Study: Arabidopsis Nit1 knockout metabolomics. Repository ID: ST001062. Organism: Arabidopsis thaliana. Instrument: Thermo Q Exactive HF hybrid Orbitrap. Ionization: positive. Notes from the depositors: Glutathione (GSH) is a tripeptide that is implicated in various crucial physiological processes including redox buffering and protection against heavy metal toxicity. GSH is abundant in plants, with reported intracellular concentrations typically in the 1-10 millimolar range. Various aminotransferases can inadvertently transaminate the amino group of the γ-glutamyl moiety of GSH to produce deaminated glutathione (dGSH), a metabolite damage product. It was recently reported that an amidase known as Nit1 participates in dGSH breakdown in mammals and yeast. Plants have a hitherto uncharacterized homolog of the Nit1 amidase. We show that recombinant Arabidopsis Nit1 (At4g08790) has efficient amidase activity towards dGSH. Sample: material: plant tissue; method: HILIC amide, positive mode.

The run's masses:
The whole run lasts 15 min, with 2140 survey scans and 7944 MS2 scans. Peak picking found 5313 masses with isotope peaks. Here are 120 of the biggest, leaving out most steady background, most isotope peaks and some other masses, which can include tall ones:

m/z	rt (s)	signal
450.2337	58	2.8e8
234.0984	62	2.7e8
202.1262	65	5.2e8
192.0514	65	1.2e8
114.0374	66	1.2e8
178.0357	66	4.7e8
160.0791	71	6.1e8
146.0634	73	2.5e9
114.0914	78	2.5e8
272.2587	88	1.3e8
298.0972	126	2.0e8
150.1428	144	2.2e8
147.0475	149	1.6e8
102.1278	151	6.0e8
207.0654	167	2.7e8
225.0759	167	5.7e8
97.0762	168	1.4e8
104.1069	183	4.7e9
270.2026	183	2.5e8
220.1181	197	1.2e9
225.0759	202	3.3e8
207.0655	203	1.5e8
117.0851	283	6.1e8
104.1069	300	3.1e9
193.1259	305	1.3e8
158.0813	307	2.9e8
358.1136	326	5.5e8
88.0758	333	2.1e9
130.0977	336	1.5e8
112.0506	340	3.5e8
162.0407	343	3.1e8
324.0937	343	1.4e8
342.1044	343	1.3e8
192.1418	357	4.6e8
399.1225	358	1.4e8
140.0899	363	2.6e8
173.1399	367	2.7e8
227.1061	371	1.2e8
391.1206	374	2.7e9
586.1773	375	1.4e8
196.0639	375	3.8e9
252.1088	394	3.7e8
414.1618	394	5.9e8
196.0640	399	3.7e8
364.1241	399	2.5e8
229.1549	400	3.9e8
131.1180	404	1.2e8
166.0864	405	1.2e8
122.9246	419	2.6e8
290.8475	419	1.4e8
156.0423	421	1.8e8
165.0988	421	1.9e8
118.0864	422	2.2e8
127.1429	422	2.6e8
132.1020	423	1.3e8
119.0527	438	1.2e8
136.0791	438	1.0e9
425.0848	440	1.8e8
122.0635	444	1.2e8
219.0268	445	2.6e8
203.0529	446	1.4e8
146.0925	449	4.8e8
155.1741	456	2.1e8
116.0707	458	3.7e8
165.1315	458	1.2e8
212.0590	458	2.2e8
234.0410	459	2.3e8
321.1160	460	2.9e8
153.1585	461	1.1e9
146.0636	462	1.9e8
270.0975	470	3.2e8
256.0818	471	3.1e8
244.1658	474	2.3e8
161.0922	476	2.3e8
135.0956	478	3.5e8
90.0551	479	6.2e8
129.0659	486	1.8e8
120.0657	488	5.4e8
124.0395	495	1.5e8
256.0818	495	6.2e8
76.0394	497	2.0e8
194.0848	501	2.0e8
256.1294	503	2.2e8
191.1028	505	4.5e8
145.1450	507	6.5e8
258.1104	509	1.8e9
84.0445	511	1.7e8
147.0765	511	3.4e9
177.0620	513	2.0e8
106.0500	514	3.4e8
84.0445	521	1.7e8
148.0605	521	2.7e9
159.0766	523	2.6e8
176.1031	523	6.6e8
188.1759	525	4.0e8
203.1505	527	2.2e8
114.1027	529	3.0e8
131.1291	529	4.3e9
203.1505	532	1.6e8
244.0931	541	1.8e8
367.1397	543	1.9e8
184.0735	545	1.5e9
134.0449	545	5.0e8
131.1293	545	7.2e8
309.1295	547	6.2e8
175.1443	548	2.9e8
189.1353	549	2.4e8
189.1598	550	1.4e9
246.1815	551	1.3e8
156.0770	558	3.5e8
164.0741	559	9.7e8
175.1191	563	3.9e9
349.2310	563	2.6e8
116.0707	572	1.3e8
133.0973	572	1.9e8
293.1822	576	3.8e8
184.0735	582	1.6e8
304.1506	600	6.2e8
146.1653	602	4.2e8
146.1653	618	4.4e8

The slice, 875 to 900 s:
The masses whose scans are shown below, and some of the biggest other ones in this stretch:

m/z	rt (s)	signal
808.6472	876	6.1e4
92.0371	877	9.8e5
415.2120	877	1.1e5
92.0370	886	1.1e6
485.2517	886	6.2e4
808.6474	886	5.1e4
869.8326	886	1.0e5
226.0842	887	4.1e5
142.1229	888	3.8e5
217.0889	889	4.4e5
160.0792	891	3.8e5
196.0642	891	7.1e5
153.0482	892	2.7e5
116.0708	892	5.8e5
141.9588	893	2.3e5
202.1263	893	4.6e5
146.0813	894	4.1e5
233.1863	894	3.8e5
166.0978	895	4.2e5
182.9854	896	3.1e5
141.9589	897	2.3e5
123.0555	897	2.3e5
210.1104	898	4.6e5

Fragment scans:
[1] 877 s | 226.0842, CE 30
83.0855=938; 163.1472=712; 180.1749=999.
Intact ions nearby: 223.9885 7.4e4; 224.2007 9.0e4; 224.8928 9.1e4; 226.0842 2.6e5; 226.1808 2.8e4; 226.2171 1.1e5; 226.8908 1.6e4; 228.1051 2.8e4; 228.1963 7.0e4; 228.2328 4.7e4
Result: Ion formula C9H17KNO3+; adduct and structure open. Another ion of the same compound would help confirm this.

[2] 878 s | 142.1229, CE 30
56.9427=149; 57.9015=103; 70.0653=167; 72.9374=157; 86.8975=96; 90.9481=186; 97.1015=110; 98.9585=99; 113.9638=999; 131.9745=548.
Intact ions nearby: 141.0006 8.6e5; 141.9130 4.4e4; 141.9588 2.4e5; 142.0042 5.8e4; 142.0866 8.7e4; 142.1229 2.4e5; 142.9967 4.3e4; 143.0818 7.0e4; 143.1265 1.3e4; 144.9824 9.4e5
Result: Ion formula C8H16NO+; adduct and structure open. May be an in-source fragment. Some main peaks are unassigned, so the spectrum may be mixed. The spectrum may be mixed.

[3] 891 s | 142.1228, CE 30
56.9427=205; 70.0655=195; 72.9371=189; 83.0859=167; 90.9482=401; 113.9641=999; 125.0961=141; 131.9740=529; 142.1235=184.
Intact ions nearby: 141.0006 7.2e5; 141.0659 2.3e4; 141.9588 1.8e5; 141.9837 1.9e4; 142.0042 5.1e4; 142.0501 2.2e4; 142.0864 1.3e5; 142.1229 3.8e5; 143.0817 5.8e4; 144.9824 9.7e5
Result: Ion formula C8H16NO+; adduct and structure open. May be an in-source fragment. Some main peaks are unassigned, so the spectrum may be mixed. The spectrum may be mixed.

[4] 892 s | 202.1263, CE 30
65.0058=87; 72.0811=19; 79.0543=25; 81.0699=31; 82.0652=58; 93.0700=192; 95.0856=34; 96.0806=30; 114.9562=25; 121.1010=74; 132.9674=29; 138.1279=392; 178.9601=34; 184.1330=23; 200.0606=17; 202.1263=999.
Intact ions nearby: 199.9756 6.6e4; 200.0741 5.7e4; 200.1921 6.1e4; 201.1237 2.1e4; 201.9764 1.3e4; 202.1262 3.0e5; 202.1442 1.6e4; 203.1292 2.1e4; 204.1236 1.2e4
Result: Likely 9-methanesulfinylnonanenitrile, C[S+]([O-])CCCCCCCCC#N (C10H19NOS, [M+H]+). Likely class: Sulfoxides.
Possible structures for C10H19NOS [M+H]+ (probability): 9-methanesulfinylnonanenitrile, C[S+]([O-])CCCCCCCCC#N 0.78 | not listed 0.22
Peaks: 202.1263 = precursor | 138.1279 = C9H16N+ (*CCCCCCCCC#N) | 121.1010 = C9H13+ | 96.0806 = C6H10N+ (*CCCCCC#N) | 95.0856 = C7H11+ | 93.0700 = C7H9+ | 82.0652 = C5H8N+ (*CCCCC#N) | 81.0699 = C6H9+ | 79.0543 = C6H7+ | 72.0811 = C4H10N+ | 65.0058 = CH5OS+

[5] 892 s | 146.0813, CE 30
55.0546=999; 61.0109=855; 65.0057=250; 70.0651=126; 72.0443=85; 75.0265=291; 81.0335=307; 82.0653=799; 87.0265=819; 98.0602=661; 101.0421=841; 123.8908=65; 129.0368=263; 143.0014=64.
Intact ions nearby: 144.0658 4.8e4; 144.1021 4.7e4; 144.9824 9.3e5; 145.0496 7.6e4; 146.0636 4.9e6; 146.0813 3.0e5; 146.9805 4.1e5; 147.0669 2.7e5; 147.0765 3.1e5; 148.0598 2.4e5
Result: Tentatively N-Isobutyrylglycine, CC(C)C(=O)NCC(=O)O or a related isomer (C6H11NO3, [M+H]+). The spectrum may be mixed.

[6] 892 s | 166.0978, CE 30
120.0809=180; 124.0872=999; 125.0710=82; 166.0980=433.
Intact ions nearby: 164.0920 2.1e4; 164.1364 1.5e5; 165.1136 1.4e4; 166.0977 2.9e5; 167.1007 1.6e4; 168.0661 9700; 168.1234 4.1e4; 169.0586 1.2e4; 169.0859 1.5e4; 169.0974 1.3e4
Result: Likely formula C8H11N3O ([M+H]+, ion C8H12N3O+).
Peaks: 166.0980 = precursor | 125.0710 = C6H9N2O+ (C2H3N lost) | 124.0872 = C6H10N3+ (C2H2O lost)

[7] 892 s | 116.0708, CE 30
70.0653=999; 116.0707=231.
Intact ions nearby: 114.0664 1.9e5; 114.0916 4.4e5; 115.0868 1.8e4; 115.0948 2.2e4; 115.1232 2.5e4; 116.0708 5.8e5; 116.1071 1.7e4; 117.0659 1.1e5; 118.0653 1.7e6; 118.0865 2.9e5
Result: Likely formula C5H9NO2 ([M+H]+, ion C5H10NO2+).
Possible structures for C5H9NO2 [M+H]+ (probability): Proline, O=C(O)C1CCCN1 0.36 | not listed 0.64
Peaks: 116.0707 = precursor | 70.0653 = C4H8N+ (CH2O2 lost)

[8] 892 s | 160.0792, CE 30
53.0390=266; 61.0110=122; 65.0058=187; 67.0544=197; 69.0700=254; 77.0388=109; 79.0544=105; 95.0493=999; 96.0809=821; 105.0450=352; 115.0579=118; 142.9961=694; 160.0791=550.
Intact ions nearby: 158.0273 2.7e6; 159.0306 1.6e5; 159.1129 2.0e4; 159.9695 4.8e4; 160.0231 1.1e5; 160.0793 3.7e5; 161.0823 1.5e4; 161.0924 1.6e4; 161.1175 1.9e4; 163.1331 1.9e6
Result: Tentatively 6-methylsulfinylhexanenitrile, C[S+]([O-])CCCCCC#N (C7H13NOS, [M+H]+).
Possible structures for C7H13NOS [M+H]+ (probability): 6-methylsulfinylhexanenitrile, C[S+]([O-])CCCCCC#N 0.52 | 6-(methylthio)hexanenitrile oxide, CSCCCCCC#[N+][O-] 0.07 | not listed 0.41
Peaks: 160.0791 = precursor | 115.0579 = C6H11S+ (CH3NO lost) | 96.0809 = C6H10N+ (CH4OS lost) | 95.0493 = C6H7O+ | 79.0544 = C6H7+ | 77.0388 = C6H5+ | 69.0700 = C5H9+ (C2H5NOS lost) | 67.0544 = C5H7+ (C2H7NOS lost) | 65.0058 = CH5OS+ (C6H9N lost) | 61.0110 = C2H5S+ (C5H9NO lost) | 53.0390 = C4H5+

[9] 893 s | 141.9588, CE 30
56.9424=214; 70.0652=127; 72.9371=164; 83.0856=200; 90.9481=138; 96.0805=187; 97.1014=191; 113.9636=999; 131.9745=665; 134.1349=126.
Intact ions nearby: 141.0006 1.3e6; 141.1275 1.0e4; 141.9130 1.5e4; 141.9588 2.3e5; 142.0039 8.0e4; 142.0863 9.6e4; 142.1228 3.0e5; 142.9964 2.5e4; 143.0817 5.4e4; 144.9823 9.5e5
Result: Reads as inorganic or metal-containing ion. The spectrum may be mixed.

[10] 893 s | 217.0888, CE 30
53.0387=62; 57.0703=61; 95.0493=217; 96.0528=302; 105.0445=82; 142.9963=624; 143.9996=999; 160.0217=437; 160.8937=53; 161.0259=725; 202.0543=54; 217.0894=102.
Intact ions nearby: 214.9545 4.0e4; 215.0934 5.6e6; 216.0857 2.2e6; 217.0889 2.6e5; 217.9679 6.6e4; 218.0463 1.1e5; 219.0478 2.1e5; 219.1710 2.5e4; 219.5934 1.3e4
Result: Probably not a sample metabolite as such: magnesium adduct ion, MgC4H16N3O4Na+.

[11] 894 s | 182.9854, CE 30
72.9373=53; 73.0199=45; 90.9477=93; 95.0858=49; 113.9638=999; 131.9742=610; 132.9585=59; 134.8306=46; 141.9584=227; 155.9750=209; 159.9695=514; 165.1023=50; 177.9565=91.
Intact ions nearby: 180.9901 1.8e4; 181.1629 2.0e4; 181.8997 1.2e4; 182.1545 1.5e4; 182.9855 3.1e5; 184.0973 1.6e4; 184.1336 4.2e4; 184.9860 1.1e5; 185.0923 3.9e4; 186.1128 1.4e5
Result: Reads as inorganic or metal-containing ion.

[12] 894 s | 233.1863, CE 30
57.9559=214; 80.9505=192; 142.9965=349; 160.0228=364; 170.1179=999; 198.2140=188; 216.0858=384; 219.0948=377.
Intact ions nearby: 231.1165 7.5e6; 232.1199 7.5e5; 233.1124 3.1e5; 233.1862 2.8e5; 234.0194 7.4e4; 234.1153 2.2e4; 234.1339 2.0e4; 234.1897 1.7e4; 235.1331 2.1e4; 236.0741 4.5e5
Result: Best ion formula, uncertain: C11H25N2O3+. Some main peaks are unassigned, so the spectrum may be mixed. The spectrum may be mixed.

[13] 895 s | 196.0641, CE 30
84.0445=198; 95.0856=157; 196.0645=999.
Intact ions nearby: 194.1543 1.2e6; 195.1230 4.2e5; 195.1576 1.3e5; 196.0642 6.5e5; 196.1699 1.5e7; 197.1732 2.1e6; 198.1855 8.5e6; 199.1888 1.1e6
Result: Likely formula C6H13NO4S ([M+H]+, ion C6H14NO4S+). This scan alone may not settle the call. The spectrum may be mixed.
Possible structures for C6H13NO4S [M+H]+ (probability): MES, O=S(=O)(O)CCN1CCOCC1 0.10 | not listed 0.90
Peaks: 196.0645 = precursor | 84.0445 = C4H6NO+

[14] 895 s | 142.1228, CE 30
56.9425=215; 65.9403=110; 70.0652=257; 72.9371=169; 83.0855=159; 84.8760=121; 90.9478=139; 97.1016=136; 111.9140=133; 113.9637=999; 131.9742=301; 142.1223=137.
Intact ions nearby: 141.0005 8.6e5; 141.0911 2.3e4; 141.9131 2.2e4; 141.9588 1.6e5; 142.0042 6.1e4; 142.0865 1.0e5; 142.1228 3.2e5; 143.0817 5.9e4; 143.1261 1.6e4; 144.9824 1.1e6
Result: Ion formula C8H16NO+; adduct and structure open. May be an in-source fragment. Some main peaks are unassigned, so the spectrum may be mixed. The spectrum may be mixed.

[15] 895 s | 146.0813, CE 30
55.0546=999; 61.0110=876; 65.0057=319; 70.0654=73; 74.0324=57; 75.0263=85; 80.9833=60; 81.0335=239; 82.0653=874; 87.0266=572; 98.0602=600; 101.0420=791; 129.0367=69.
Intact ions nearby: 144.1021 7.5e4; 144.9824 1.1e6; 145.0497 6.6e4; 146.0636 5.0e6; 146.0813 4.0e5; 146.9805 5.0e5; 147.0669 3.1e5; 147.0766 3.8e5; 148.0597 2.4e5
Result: Tentatively N-Isobutyrylglycine, CC(C)C(=O)NCC(=O)O or a related isomer (C6H11NO3, [M+H]+). The spectrum may be mixed.
Possible structures for C6H11NO3 [M+H]+ (probability): N-Isobutyrylglycine, CC(C)C(=O)NCC(=O)O 0.27 | O=C(O)C1CCC(O)CN1 0.04 | not listed 0.69
Peaks: 98.0602 = C5H8NO+ (CH4O2 lost) | 82.0653 = C5H8N+ (CH2O2 + H2O lost) | 81.0335 = C5H5O+ | 70.0654 = C4H8N+ (C2H4O3 lost) | 55.0546 = C4H7+ (C2H5NO3 lost)

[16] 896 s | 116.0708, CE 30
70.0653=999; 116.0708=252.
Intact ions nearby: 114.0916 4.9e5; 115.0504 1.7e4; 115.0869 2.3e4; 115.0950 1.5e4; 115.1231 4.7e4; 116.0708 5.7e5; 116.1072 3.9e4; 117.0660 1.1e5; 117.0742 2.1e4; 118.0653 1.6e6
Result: Likely formula C5H9NO2 ([M+H]+, ion C5H10NO2+). Likely class: Carboxylic acids and derivatives.
Possible structures for C5H9NO2 [M+H]+ (probability): Proline, O=C(O)C1CCCN1 0.36 | not listed 0.64
Peaks: 116.0708 = precursor | 70.0653 = C4H8N+ (CH2O2 lost)

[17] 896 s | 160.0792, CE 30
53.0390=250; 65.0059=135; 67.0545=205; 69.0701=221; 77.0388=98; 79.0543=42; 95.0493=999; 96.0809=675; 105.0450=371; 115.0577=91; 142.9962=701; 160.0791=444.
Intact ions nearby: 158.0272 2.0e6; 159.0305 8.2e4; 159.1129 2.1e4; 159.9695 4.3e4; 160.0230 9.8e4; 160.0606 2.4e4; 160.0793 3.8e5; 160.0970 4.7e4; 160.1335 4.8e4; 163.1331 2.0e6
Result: Tentatively 6-methylsulfinylhexanenitrile, C[S+]([O-])CCCCCC#N (C7H13NOS, [M+H]+).
Possible structures for C7H13NOS [M+H]+ (probability): 6-methylsulfinylhexanenitrile, C[S+]([O-])CCCCCC#N 0.52 | 6-(methylthio)hexanenitrile oxide, CSCCCCCC#[N+][O-] 0.07 | not listed 0.41
Peaks: 160.0791 = precursor | 115.0577 = C6H11S+ (CH3NO lost) | 96.0809 = C6H10N+ (CH4OS lost) | 95.0493 = C6H7O+ | 79.0543 = C6H7+ | 77.0388 = C6H5+ | 69.0701 = C5H9+ (C2H5NOS lost) | 67.0545 = C5H7+ (C2H7NOS lost) | 65.0059 = CH5OS+ (C6H9N lost) | 53.0390 = C4H5+

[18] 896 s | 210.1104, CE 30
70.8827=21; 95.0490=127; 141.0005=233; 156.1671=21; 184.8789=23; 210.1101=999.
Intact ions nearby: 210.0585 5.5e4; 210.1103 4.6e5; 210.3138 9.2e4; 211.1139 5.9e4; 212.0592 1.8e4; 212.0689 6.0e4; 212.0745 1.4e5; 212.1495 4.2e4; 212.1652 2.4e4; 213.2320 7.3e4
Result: Ion formula C9H17NNaO3+; adduct and structure open. Another ion of the same compound would help confirm this.

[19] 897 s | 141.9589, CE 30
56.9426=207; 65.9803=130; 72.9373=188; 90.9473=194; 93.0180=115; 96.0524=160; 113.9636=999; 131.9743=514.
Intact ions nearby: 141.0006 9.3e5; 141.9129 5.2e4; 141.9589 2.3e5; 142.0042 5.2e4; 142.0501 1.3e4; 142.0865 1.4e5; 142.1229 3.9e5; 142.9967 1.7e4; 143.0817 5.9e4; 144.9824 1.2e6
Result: Reads as inorganic or metal-containing ion. The spectrum may be mixed.

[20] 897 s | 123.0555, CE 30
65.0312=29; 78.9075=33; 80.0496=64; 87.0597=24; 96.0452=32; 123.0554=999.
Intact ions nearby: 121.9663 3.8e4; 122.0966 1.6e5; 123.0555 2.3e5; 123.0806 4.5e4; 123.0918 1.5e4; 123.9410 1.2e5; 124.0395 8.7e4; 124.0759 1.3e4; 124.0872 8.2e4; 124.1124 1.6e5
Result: Tentatively Isonicotinamide, NC(=O)c1ccncc1 or a related isomer (C6H6N2O, [M+H]+).
Peaks: 123.0554 = precursor | 96.0452 = C5H6NO+ (HCN lost) | 80.0496 = C5H6N+ (HNCO lost)

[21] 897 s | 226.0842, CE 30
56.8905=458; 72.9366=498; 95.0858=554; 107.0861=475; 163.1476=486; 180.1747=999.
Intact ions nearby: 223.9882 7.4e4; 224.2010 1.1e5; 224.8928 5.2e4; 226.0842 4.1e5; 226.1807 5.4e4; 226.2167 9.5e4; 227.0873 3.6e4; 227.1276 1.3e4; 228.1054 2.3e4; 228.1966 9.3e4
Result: Ion formula C9H17KNO3+; adduct and structure open. Another ion of the same compound would help confirm this.

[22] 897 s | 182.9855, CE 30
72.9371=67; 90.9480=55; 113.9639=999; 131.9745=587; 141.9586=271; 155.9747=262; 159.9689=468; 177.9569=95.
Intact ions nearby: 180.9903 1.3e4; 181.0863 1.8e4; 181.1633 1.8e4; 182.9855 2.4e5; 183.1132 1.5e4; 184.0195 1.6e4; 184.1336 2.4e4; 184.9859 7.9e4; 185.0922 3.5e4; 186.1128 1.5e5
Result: Reads as inorganic or metal-containing ion.

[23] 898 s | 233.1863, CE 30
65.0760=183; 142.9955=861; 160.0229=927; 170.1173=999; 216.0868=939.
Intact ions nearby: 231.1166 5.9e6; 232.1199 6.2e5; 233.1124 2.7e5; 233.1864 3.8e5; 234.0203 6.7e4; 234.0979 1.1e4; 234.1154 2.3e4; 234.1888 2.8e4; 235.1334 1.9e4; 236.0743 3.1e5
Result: Best ion formula, uncertain: C11H25N2O3+. Some main peaks are unassigned, so the spectrum may be mixed.

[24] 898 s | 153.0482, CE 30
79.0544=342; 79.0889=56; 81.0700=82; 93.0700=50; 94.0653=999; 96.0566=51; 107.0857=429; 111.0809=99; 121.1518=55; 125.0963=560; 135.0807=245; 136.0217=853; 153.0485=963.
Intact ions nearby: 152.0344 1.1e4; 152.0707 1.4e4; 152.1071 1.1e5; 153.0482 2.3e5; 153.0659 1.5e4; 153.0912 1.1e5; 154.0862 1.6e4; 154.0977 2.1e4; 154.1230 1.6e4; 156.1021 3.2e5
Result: Likely 1-Phenyl-2-thiourea, NC(=S)Nc1ccccc1 or a close isomer (C7H8N2S, [M+H]+). Likely class: Benzene and substituted derivatives.
Possible structures for C7H8N2S [M+H]+ (probability): 1-Phenyl-2-thiourea, NC(=S)Nc1ccccc1 0.47 | not listed 0.53
Peaks: 153.0485 = precursor | 136.0217 = C7H6NS+ (NH3 lost) | 94.0653 = C6H8N+ (CHNS lost) | 93.0700 = C7H9+ (N2S lost) | 81.0700 = C6H9+ (CN2S lost) | 79.0544 = C6H7+ (CH2N2S lost)

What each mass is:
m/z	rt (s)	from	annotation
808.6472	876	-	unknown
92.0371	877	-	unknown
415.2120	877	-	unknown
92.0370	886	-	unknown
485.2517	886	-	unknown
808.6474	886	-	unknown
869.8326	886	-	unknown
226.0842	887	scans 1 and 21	probably C9H17KNO3+
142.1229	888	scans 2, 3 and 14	probably C8H16NO+ (the spectrum may be mixed)
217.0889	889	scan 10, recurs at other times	probably a magnesium adduct ion (perhaps background, or a peak's tail)
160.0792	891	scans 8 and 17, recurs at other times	tentatively 6-methylsulfinylhexanenitrile, C7H13NOS [M+H]+ (perhaps background, or a peak's tail)
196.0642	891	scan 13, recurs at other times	probably C6H13NO4S [M+H]+ (the spectrum may be mixed) (perhaps background, or a peak's tail)
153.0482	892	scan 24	likely 1-Phenyl-2-thiourea or an isomer, C7H8N2S [M+H]+
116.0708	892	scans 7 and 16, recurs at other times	probably C5H9NO2 [M+H]+ (perhaps background, or a peak's tail)
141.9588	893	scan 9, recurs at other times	probably an inorganic or metal-containing ion (perhaps background, or a peak's tail)
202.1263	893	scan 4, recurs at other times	likely 9-methanesulfinylnonanenitrile, C10H19NOS [M+H]+ (perhaps background, or a peak's tail)
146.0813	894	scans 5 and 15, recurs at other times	tentatively N-Isobutyrylglycine or an isomer, C6H11NO3 [M+H]+ (the spectrum may be mixed) (perhaps background, or a peak's tail)
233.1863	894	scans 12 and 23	tentatively C11H25N2O3+ (the spectrum may be mixed)
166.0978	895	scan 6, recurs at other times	probably C8H11N3O [M+H]+ (perhaps background, or a peak's tail)
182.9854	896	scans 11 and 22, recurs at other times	probably an inorganic or metal-containing ion (perhaps background, or a peak's tail)
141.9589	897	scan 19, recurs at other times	probably an inorganic or metal-containing ion (perhaps background, or a peak's tail)
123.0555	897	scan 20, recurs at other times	tentatively Isonicotinamide or an isomer, C6H6N2O [M+H]+ (perhaps background, or a peak's tail)
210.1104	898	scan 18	probably C9H17NNaO3+